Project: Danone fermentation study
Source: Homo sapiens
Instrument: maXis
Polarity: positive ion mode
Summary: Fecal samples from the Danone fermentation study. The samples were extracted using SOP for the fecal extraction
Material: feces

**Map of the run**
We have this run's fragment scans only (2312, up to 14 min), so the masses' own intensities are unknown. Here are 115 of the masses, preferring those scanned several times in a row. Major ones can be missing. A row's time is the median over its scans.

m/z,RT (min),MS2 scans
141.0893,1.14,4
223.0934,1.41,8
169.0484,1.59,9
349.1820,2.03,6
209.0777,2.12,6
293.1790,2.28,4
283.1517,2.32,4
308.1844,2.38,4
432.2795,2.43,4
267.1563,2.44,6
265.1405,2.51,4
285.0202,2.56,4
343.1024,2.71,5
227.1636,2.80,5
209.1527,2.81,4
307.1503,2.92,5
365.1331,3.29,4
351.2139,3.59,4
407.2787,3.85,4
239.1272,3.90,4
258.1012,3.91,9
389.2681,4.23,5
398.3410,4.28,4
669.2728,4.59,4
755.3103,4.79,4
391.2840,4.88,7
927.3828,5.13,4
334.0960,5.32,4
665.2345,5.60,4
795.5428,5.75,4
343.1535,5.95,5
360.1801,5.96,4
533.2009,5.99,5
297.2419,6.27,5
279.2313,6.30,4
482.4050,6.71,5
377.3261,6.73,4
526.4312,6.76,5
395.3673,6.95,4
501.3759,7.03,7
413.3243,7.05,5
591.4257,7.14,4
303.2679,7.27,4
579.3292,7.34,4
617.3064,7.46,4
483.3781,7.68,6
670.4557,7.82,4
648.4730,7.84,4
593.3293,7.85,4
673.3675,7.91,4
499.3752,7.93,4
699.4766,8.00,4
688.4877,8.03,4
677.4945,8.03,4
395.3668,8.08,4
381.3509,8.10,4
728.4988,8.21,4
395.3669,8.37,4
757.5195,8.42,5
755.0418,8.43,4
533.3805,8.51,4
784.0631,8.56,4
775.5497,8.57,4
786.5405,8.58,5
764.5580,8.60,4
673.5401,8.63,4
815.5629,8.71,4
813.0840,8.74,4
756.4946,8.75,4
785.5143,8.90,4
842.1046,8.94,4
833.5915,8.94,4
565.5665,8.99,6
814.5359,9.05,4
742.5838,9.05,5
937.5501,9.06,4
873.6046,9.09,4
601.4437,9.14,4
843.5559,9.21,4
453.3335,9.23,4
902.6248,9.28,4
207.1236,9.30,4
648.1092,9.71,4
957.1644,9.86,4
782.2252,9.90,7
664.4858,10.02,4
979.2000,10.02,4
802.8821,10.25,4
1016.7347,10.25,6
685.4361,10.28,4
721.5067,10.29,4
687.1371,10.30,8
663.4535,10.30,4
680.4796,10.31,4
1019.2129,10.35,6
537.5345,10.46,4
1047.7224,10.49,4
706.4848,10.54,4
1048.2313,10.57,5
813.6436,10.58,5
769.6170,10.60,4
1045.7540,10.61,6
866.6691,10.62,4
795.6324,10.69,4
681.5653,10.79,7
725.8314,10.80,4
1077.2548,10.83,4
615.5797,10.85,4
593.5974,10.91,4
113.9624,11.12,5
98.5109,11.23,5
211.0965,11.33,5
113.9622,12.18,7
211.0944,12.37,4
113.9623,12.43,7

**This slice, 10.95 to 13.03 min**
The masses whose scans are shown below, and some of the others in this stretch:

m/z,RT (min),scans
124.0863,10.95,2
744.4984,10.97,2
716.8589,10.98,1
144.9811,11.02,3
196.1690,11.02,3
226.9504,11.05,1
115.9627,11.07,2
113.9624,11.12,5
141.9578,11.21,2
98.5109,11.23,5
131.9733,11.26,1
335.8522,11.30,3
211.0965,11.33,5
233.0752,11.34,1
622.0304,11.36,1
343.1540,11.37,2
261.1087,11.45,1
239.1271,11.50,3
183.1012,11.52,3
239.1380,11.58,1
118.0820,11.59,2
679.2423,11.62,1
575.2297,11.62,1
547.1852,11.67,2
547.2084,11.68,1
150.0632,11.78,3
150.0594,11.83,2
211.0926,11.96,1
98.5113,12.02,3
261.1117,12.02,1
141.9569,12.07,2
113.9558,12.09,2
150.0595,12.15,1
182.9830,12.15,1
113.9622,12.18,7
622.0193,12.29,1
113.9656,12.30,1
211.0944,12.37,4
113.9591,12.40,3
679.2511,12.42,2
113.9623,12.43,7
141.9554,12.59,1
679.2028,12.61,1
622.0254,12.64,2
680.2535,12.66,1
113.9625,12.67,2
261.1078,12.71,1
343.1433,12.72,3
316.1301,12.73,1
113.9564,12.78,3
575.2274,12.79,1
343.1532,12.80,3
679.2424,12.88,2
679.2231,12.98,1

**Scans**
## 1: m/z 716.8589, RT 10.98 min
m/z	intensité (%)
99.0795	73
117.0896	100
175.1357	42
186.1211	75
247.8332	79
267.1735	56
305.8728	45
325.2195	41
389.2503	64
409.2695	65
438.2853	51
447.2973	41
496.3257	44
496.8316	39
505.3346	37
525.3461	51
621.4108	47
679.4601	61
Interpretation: Unknown.

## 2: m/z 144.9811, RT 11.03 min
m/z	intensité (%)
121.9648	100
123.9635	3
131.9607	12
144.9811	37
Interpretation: Likely inorganic or metal-containing ion. Confidence 0.80.

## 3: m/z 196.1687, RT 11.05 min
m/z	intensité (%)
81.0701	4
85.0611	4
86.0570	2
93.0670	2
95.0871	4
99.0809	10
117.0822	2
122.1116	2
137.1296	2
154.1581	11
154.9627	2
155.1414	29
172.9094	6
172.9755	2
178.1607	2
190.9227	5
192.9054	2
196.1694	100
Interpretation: Ion formula C12H22NO+; adduct and structure open. This scan alone may not settle the call. Confidence 0.91.
Assigned peaks:
81.0701 C6H9+
99.0809 C6H11O+ loss of C6H11N
154.1581 C10H20N+ loss of C2H2O
155.1414 C10H19O+ loss of C2H3N
196.1694 precursor

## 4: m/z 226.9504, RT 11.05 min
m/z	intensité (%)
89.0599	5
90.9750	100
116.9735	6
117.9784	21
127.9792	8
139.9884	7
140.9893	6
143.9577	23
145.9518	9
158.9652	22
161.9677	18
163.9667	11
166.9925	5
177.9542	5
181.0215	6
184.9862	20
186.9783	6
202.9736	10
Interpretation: Likely salt cluster ion. Confidence 0.65.

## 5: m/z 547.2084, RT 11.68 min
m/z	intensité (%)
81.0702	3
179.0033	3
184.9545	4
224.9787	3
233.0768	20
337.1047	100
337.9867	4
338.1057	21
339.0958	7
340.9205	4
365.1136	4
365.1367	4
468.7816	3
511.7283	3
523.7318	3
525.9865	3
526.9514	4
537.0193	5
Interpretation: Ranked ion formulas (unconfirmed): C28H36O9P+, score 0.18.

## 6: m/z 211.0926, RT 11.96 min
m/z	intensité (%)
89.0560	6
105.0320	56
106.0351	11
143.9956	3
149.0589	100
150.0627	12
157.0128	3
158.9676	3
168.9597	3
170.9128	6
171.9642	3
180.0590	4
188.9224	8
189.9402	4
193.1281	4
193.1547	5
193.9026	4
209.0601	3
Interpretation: Best ion formula, uncertain: C9H16NaO4+. This scan alone may not settle the call.

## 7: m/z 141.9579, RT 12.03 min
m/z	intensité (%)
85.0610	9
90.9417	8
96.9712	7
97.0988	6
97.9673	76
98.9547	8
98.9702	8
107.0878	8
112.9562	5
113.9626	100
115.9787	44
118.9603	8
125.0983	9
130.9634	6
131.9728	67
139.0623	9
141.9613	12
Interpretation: Likely inorganic or metal-containing ion. Confidence 0.80.

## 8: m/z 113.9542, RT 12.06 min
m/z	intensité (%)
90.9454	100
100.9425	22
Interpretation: Likely inorganic or metal-containing ion. Confidence 0.80.

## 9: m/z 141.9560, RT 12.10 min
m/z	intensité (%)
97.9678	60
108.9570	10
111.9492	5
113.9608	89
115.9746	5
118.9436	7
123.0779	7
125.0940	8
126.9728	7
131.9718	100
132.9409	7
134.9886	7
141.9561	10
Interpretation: Likely inorganic or metal-containing ion. Confidence 0.80.

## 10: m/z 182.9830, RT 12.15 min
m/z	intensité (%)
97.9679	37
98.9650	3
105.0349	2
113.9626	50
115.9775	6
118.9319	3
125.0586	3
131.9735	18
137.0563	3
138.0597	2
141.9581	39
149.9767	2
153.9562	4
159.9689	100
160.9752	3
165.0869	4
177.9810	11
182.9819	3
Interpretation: Likely inorganic or metal-containing ion. Confidence 0.80.

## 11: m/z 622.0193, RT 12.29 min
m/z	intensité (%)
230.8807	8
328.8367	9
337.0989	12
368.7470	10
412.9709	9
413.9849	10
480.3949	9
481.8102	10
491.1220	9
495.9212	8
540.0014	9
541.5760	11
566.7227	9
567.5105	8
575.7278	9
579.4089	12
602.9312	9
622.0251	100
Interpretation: Likely inorganic or metal-containing ion. Confidence 0.65.

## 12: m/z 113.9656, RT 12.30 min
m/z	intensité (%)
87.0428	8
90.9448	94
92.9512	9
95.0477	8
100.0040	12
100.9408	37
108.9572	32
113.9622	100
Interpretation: Likely inorganic or metal-containing ion. This scan alone may not settle the call. Confidence 0.76.

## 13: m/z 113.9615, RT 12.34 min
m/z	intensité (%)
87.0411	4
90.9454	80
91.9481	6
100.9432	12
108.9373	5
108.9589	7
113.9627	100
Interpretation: Likely inorganic or metal-containing ion. This scan alone may not settle the call. Confidence 0.78.

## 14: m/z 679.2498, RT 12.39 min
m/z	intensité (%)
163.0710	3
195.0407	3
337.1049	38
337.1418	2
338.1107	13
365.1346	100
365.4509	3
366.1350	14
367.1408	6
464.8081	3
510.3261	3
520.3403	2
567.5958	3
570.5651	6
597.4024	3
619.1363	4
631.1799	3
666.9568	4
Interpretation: Ranked ion formulas (unconfirmed): C35H39N2O12+, score 0.09.

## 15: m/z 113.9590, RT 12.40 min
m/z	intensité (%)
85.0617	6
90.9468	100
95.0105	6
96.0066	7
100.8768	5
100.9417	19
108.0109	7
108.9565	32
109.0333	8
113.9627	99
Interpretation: Likely inorganic or metal-containing ion. Confidence 0.80.

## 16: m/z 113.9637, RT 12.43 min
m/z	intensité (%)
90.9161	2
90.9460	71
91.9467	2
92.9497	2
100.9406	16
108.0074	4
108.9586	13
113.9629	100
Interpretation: Likely inorganic or metal-containing ion. Confidence 0.80.

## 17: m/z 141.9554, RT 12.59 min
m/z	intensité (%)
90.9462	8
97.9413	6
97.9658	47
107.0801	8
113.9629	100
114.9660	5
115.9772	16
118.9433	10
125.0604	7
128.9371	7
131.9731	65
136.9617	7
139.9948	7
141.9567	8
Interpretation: Likely inorganic or metal-containing ion. Confidence 0.80.

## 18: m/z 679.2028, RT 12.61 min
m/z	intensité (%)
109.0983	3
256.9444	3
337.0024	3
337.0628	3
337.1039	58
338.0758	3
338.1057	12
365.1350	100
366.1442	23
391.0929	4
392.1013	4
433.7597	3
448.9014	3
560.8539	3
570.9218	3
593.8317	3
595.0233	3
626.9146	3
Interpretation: Ranked ion formulas (unconfirmed): C35H35O14+, score 0.40.

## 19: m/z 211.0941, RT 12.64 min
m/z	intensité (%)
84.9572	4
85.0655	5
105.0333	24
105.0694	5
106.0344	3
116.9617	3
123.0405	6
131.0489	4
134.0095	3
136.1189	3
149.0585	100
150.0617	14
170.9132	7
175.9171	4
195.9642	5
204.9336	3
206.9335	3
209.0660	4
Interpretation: Best ion formula, uncertain: C9H16NaO4+. This scan alone may not settle the call.

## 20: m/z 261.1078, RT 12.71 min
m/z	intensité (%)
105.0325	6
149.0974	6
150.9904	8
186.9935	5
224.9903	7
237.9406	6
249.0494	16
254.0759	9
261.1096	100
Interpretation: Best ion formula, uncertain: C13H18NaO4+. This ion alone may not settle the call.

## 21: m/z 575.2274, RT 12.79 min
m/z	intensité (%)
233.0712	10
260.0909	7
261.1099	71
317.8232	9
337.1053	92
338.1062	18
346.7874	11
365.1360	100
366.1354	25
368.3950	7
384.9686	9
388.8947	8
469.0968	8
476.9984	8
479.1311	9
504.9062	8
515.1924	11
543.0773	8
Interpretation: Best ion formula, uncertain: C31H36NaO9+. This scan alone may not settle the call. Confidence 0.64.
Assigned peaks:
337.1053 C20H17O5+

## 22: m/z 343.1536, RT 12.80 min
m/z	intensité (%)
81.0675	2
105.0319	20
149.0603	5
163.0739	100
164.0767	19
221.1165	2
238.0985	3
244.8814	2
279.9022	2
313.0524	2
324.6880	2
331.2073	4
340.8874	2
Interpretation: [M+H]+ of C20H22O5, probably Di(propylene glycol) dibenzoate, CC(COCC(C)OC(=O)c1ccccc1)OC(=O)c1ccccc1. This scan alone may not settle the call. Confidence 0.76.
Assigned peaks:
163.0739 C10H11O2+
Ranked candidates for C20H22O5 [M+H]+:
Di(propylene glycol) dibenzoate, CC(COCC(C)OC(=O)c1ccccc1)OC(=O)c1ccccc1 0.76
2-(2-benzoyloxypropoxy)propyl benzoate, CC(COC(=O)c1ccccc1)OCC(C)OC(=O)c1ccccc1 0.04
not listed 0.20

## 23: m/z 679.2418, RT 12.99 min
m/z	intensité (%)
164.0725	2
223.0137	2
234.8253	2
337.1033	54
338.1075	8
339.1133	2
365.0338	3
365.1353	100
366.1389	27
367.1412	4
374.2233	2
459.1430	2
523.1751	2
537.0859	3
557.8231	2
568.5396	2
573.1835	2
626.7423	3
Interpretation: Best ion formula, uncertain: C35H35N8O5S+. This scan alone may not settle the call. Confidence 0.74.
Ranked candidates for C35H34N8O5S [M+H]+:
[C-]#[N+]C(=Cc1cc2c(s1)-c1ccc(N(C)CCOC(=O)NCc3ccc(COc4nc(N)nc5nc[nH]c45)cc3)cc1C2(C)C)C(=O)OC 0.19
COC(=O)C(C#N)=Cc1cc2c(s1)-c1ccc(N(C)CCOC(=O)NCc3ccc(COc4nc(N)nc5nc[nH]c45)cc3)cc1C2(C)C 0.10
not listed 0.71

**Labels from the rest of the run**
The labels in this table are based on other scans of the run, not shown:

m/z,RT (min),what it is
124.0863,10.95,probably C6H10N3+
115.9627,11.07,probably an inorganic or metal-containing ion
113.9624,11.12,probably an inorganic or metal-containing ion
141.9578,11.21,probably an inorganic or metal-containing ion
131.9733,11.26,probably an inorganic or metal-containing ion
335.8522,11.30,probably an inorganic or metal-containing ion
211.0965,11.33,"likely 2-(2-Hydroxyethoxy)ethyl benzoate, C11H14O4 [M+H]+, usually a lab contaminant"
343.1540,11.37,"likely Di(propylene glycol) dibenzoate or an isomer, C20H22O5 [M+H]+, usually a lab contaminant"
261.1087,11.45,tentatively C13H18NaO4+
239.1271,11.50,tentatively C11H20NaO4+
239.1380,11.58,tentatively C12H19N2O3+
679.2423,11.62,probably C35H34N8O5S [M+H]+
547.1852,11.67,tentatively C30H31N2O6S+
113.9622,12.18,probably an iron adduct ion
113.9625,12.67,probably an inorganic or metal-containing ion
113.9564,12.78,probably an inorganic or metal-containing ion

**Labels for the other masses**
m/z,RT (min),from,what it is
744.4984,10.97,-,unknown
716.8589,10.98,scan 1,unknown
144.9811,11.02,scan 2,probably an inorganic or metal-containing ion
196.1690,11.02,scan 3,probably C12H22NO+
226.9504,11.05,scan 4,probably a salt cluster ion
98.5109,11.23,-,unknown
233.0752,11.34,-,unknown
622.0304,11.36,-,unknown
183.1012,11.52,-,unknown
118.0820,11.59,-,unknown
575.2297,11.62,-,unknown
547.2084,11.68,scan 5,unknown
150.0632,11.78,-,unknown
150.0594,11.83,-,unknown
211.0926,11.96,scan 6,tentatively C9H16NaO4+
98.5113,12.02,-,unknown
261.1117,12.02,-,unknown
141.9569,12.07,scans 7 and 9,probably an inorganic or metal-containing ion
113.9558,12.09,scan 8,probably an inorganic or metal-containing ion
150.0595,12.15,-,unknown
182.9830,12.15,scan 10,probably an inorganic or metal-containing ion
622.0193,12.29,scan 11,probably an inorganic or metal-containing ion
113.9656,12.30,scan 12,probably an inorganic or metal-containing ion
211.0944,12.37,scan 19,tentatively C9H16NaO4+
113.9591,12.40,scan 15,probably an inorganic or metal-containing ion
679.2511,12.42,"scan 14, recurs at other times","unknown (perhaps background, or a peak's tail)"
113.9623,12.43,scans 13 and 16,probably an inorganic or metal-containing ion
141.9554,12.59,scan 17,probably an inorganic or metal-containing ion
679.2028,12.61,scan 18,unknown
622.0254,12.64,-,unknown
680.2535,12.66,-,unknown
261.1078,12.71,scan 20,tentatively C13H18NaO4+
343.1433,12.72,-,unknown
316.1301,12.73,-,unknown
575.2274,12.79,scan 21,tentatively C31H36NaO9+
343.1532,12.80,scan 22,"likely Di(propylene glycol) dibenzoate, C20H22O5 [M+H]+, usually a lab contaminant"
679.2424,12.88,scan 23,tentatively C35H35N8O5S+
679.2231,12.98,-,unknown